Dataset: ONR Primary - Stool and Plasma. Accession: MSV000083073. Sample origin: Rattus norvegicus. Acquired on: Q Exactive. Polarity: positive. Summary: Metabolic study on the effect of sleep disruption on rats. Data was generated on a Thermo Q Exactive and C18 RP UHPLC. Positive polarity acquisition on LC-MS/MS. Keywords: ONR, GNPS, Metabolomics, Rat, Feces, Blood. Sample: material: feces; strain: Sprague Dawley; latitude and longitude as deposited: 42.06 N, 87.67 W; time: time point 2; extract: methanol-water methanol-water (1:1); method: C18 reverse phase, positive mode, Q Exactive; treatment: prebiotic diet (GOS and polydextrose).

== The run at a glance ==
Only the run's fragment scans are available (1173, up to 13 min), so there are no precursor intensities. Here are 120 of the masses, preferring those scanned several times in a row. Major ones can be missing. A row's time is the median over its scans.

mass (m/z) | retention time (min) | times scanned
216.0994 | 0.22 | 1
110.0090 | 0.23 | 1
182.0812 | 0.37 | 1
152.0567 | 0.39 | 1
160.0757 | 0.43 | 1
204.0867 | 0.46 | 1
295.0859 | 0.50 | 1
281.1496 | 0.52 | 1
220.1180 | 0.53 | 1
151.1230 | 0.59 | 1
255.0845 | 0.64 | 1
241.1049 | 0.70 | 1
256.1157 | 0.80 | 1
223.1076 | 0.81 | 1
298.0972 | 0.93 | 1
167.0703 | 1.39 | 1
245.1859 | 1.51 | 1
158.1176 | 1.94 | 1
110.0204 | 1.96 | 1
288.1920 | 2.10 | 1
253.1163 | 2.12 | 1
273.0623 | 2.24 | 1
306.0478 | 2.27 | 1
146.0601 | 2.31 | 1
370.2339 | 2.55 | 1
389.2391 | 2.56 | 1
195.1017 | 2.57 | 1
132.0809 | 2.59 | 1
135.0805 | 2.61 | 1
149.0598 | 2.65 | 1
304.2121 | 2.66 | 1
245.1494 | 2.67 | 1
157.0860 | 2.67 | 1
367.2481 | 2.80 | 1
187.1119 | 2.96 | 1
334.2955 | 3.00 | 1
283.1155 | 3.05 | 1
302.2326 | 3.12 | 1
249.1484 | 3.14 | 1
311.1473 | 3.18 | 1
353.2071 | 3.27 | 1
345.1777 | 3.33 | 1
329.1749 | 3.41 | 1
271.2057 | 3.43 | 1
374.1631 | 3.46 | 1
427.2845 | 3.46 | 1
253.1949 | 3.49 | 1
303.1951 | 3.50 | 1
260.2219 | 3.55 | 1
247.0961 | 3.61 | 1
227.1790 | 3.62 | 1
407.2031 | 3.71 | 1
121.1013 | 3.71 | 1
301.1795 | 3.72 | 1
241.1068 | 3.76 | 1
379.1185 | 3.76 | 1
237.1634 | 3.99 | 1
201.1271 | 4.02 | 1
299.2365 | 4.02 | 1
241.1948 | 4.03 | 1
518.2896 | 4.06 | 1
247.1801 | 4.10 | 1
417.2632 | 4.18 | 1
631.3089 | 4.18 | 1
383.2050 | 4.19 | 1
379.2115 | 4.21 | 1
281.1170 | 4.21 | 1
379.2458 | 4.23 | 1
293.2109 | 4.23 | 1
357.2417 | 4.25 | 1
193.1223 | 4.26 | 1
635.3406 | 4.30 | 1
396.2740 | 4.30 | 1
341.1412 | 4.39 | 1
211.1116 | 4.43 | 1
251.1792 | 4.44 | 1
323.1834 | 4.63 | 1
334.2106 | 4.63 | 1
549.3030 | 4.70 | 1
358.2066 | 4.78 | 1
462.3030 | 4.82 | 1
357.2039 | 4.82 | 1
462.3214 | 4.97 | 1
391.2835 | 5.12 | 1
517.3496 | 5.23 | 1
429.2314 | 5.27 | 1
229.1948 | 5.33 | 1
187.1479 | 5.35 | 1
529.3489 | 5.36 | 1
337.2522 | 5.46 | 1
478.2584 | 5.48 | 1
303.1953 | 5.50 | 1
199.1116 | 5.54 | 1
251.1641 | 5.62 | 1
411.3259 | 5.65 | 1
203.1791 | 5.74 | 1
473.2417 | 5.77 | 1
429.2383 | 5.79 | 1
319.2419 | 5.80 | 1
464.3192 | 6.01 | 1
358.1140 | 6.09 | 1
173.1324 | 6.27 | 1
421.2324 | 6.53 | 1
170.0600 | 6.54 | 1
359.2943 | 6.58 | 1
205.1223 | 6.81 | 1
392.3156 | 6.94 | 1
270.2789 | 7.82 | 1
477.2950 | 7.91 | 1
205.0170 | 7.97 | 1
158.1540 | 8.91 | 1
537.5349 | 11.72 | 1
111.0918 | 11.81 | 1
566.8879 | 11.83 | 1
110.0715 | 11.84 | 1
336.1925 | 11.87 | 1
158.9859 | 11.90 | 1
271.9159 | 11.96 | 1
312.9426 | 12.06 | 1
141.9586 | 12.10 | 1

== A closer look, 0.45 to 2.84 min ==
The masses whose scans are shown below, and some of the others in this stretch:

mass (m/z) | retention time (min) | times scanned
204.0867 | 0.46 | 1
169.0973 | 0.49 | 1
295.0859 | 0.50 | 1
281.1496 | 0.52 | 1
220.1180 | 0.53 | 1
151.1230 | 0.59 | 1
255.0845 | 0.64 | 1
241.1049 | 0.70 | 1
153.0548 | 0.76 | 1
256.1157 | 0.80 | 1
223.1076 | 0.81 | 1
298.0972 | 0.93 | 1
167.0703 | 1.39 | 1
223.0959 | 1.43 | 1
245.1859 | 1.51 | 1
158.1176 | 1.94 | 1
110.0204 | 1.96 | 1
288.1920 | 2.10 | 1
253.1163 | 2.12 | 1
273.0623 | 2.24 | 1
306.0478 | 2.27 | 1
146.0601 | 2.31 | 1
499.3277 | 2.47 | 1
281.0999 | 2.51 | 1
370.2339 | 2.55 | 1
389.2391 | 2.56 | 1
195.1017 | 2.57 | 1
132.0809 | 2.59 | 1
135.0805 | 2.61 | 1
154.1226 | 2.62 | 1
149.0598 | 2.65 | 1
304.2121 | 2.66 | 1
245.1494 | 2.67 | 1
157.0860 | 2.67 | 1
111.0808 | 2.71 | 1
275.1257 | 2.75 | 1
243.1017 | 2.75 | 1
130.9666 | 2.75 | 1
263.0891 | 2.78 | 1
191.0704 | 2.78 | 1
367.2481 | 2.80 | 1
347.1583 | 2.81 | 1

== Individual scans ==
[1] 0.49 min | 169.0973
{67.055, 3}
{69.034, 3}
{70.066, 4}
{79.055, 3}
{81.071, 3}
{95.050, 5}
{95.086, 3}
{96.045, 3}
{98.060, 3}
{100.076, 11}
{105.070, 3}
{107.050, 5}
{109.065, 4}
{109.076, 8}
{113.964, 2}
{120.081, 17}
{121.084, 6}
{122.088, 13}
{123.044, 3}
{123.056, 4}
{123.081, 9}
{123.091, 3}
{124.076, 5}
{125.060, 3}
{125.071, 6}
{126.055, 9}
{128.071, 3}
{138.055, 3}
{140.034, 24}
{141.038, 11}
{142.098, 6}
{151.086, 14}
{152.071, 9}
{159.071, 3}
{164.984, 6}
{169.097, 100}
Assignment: Tentative composition C8H13N2O2+.
Peak formulas, by exact mass:
67.055 = C5H7+
69.034 = C4H5O+
70.066 = C4H8N+
79.055 = C6H7+
81.071 = C6H9+
95.050 = C6H7O+
95.086 = C7H11+
96.045 = C5H6NO+
98.060 = C5H8NO+
100.076 = C5H10NO+
107.050 = C7H7O+
109.065 = C7H9O+
109.076 = C6H9N2+
123.044 = C7H7O2+
123.056 = C6H7N2O+
124.076 = C7H10NO+
125.060 = C7H9O2+
125.071 = C6H9N2O+
126.055 = C6H8NO2+
128.071 = C6H10NO2+
138.055 = C7H8NO2+
151.086 = C8H11N2O+
152.071 = C8H10NO2+
169.097 = C8H13N2O2+ precursor

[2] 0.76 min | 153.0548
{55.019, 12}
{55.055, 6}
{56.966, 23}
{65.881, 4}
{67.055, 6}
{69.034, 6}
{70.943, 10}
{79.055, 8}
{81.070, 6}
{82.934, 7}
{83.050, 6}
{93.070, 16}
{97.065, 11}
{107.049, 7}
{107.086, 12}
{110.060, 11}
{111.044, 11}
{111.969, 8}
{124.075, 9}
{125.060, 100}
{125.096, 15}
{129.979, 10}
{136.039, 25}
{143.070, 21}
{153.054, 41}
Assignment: Likely formula C8H8O3 ([M+H]+, ion C8H9O3+). A better scan would help confirm this.
Peak formulas, by exact mass:
55.019 = C3H3O+
55.055 = C4H7+
67.055 = C5H7+
69.034 = C4H5O+
79.055 = C6H7+
81.070 = C6H9+
83.050 = C5H7O+
97.065 = C6H9O+
107.049 = C7H7O+
111.044 = C6H7O2+
125.060 = C7H9O2+
153.054 = C8H9O3+ precursor

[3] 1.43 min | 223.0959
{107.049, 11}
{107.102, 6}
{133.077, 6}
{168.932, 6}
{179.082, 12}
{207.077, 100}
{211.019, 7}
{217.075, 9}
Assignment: By mass alone: 133.077 C8H9N2+, 107.049 C7H7O+.

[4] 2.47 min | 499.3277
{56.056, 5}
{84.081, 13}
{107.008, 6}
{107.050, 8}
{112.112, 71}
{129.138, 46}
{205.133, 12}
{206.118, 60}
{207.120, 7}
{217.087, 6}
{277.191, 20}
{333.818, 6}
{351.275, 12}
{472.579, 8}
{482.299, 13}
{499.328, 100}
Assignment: The ion is C28H43N4O4+. Likely class: Phenols.
Peak formulas, by exact mass:
84.081 = C5H10N+
107.050 = C7H7O+
112.112 = C7H14N+
129.138 = C7H17N2+
205.133 = C12H17N2O+
206.118 = C12H16NO2+
277.191 = C16H25N2O2+
351.275 = C19H35N4O2+
499.328 = C28H43N4O4+ precursor

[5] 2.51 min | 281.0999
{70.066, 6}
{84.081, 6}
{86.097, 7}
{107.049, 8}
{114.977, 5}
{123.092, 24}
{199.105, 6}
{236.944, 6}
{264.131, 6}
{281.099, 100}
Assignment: By mass alone: 123.092 C7H11N2+, 107.049 C7H7O+, 86.097 C5H12N+, 84.081 C5H10N+, 70.066 C4H8N+.

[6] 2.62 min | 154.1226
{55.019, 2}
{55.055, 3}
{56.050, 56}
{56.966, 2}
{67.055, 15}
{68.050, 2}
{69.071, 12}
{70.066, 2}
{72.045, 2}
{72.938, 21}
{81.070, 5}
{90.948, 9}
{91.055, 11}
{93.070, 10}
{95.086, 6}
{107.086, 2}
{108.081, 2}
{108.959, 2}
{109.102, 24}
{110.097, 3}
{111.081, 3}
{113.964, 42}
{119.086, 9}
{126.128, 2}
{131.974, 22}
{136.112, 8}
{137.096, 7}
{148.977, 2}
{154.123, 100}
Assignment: The ion is C9H16NO+.
Peak formulas, by exact mass:
55.055 = C4H7+
56.050 = C3H6N+
67.055 = C5H7+
69.071 = C5H9+
81.070 = C6H9+
91.055 = C7H7+
93.070 = C7H9+
95.086 = C7H11+
108.081 = C7H10N+
109.102 = C8H13+
110.097 = C7H12N+
111.081 = C7H11O+
119.086 = C9H11+
136.112 = C9H14N+
137.096 = C9H13O+
154.123 = C9H16NO+ precursor

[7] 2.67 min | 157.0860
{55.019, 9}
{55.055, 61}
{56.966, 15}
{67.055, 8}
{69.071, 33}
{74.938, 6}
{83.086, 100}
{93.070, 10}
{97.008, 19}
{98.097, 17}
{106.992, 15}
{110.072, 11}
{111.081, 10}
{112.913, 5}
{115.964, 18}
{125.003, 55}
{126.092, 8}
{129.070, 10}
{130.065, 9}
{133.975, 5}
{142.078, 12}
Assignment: The ion is C8H13O3+.
Peak formulas, by exact mass:
55.019 = C3H3O+
55.055 = C4H7+
67.055 = C5H7+
69.071 = C5H9+
83.086 = C6H11+
93.070 = C7H9+
111.081 = C7H11O+
Structure candidates, most likely first:
Suberic acid, O=C(O)CCCCCCC(=O)O as [M+H-H2O]+: 0.19
3,3,5-trimethyloxane-2,6-dione, CC1CC(C)(C)C(=O)OC1=O as [M+H]+: 0.08
3-ethyl-3-methyloxane-2,6-dione, CCC1(C)CCC(=O)OC1=O as [M+H]+: 0.07
3,3-dimethyloxepane-2,7-dione, CC1(C)CCCC(=O)OC1=O as [M+H]+: 0.06
none of these: 0.60

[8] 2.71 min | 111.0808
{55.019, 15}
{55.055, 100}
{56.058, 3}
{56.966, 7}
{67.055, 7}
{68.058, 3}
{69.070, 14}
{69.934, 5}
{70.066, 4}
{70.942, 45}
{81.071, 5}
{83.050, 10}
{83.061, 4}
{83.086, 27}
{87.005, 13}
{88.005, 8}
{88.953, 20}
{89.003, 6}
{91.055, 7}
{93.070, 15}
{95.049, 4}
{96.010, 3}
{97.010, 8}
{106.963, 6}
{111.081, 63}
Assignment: The ion is C7H11O+.
Peak formulas, by exact mass:
55.019 = C3H3O+
55.055 = C4H7+
67.055 = C5H7+
69.070 = C5H9+
81.071 = C6H9+
83.050 = C5H7O+
83.086 = C6H11+
93.070 = C7H9+
95.049 = C6H7O+
111.081 = C7H11O+ precursor

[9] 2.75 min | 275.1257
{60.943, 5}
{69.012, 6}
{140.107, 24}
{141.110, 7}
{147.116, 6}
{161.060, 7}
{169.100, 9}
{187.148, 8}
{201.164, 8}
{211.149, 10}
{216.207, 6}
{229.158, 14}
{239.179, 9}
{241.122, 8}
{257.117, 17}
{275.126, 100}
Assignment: The ion is C14H20NaO4+. This ion alone may not settle the call.

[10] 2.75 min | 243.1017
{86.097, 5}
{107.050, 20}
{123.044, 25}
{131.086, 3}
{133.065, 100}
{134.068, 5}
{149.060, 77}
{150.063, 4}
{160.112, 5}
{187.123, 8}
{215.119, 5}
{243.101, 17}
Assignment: The ion is C15H15O3+. Likely class: Isoflavonoids.
Peak formulas, by exact mass:
107.050 = C7H7O+
123.044 = C7H7O2+
133.065 = C9H9O+
149.060 = C9H9O2+
243.101 = C15H15O3+ precursor

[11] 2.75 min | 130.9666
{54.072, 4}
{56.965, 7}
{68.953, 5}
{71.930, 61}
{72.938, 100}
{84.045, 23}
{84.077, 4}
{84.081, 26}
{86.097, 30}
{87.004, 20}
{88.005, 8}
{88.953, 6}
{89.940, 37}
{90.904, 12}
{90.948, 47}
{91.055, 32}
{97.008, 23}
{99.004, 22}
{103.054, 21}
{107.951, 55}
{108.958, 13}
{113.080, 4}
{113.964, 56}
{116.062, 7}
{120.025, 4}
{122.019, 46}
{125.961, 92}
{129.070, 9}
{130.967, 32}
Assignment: Reads as inorganic or metal-containing ion.

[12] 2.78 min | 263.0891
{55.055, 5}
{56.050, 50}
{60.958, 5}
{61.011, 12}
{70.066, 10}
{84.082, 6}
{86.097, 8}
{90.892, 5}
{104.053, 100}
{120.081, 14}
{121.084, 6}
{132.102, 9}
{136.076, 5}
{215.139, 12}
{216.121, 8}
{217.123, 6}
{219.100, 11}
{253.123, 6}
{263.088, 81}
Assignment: Precursor loses CO2 to 219.100. By mass alone: 132.102 C6H14NO2+, 120.081 C8H10N+, 86.097 C5H12N+, 70.066 C4H8N+, 55.055 C4H7+.

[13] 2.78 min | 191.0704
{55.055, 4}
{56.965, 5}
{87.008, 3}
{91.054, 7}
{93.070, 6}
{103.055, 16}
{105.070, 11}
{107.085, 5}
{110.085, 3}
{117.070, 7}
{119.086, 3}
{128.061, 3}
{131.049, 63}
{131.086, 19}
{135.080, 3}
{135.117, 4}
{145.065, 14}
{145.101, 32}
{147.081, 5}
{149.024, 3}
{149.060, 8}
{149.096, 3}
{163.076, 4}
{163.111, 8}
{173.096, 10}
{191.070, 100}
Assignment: The ion is C11H11O3+.
Peak formulas, by exact mass:
55.055 = C4H7+
87.008 = C3H3O3+
91.054 = C7H7+
93.070 = C7H9+
103.055 = C8H7+
105.070 = C8H9+
107.085 = C8H11+
117.070 = C9H9+
119.086 = C9H11+
131.049 = C9H7O+
135.080 = C9H11O+
145.065 = C10H9O+
147.081 = C10H11O+
149.024 = C8H5O3+
149.060 = C9H9O2+
163.076 = C10H11O2+
191.070 = C11H11O3+ precursor
Structure candidates for C11H12O4 [M+H-H2O]+, most likely first:
5-(3,4-Dihydroxybenzyl)-4,5-dihydrofuran-2(3H)-one, O=C1CCC(Cc2ccc(O)c(O)c2)O1: 0.22
3-phenylpentanedioic acid, O=C(O)CC(CC(=O)O)c1ccccc1: 0.05
none of these: 0.73

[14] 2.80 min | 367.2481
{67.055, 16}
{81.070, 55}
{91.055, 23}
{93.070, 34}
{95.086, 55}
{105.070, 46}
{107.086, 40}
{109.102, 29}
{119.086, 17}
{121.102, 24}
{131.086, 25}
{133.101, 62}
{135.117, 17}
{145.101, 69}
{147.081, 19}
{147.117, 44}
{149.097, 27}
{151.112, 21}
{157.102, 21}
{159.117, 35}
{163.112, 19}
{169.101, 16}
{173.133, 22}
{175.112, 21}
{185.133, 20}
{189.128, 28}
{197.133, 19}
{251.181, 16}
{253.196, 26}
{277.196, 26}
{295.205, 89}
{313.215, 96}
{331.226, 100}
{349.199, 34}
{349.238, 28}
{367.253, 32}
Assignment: Likely formula C21H34O5 ([M+H]+, ion C21H35O5+). Likely class: Steroids and steroid derivatives.
Peak formulas, by exact mass:
67.055 = C5H7+
81.070 = C6H9+
91.055 = C7H7+
93.070 = C7H9+
95.086 = C7H11+
105.070 = C8H9+
107.086 = C8H11+
109.102 = C8H13+
119.086 = C9H11+
121.102 = C9H13+
131.086 = C10H11+
133.101 = C10H13+
135.117 = C10H15+
145.101 = C11H13+
147.081 = C10H11O+
147.117 = C11H15+
149.097 = C10H13O+
151.112 = C10H15O+
157.102 = C12H13+
159.117 = C12H15+
163.112 = C11H15O+
169.101 = C13H13+
173.133 = C13H17+
175.112 = C12H15O+
185.133 = C14H17+
189.128 = C13H17O+
197.133 = C15H17+
251.181 = C19H23+
253.196 = C19H25+
277.196 = C21H25+
295.205 = C21H27O+
349.238 = C21H33O4+
Structure candidates for C21H34O5 [M+H]+, most likely first:
Cortolone, CC12CCC(O)CC1CCC1C2C(=O)CC2(C)C1CCC2(O)C(O)CO: 0.19
CC12CC(=O)C3C(CCC4C(O)C(O)CCC43C)C1CCC2C(O)CO (in silico): 0.03
none of these: 0.78

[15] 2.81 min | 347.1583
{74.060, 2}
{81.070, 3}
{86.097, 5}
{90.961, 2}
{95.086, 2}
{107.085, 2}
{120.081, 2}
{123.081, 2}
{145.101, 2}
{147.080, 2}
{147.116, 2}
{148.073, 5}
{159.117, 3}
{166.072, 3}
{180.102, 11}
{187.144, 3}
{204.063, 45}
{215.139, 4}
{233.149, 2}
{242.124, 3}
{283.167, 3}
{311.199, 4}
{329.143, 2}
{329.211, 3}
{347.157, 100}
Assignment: By mass alone: 166.072 C6H8N5O+, 159.117 C12H15+, 145.101 C11H13+, 86.097 C5H12N+, 81.070 C6H9+, 74.060 C3H8NO+.

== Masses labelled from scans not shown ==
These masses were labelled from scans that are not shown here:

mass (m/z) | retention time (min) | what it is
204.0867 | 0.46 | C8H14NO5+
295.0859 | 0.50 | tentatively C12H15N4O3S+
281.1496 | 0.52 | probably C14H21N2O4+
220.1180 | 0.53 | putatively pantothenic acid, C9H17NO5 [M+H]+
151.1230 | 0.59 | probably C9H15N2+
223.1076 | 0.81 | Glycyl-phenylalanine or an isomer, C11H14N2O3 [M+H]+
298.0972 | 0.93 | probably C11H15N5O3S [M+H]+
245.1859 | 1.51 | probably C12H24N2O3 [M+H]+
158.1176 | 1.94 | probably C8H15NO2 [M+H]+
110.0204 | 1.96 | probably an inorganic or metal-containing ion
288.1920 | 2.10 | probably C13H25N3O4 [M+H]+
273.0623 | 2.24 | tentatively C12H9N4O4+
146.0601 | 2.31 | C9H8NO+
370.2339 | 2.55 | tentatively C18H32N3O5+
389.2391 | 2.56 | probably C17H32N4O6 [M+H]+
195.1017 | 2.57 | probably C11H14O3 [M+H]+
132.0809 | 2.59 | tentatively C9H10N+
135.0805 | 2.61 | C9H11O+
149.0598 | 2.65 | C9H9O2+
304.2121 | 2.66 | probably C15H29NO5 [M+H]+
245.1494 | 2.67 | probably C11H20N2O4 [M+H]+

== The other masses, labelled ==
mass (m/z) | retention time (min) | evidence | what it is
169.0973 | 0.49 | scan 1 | tentatively C8H13N2O2+
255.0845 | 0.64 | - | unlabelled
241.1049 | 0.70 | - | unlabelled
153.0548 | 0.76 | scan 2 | probably C8H8O3 [M+H]+
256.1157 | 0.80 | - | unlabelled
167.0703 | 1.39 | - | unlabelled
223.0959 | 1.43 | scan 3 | unlabelled
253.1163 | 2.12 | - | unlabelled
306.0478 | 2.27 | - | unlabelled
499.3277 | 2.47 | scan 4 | C28H43N4O4+
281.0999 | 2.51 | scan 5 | unlabelled
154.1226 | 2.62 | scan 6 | C9H16NO+
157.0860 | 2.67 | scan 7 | C8H13O3+
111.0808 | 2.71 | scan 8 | C7H11O+
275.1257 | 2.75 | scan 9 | probably C14H20NaO4+
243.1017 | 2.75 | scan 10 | C15H15O3+
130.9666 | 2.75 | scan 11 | probably an inorganic or metal-containing ion
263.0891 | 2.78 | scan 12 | unlabelled
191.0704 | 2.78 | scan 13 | C11H11O3+
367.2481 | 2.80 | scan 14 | probably C21H34O5 [M+H]+
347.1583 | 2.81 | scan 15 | unlabelled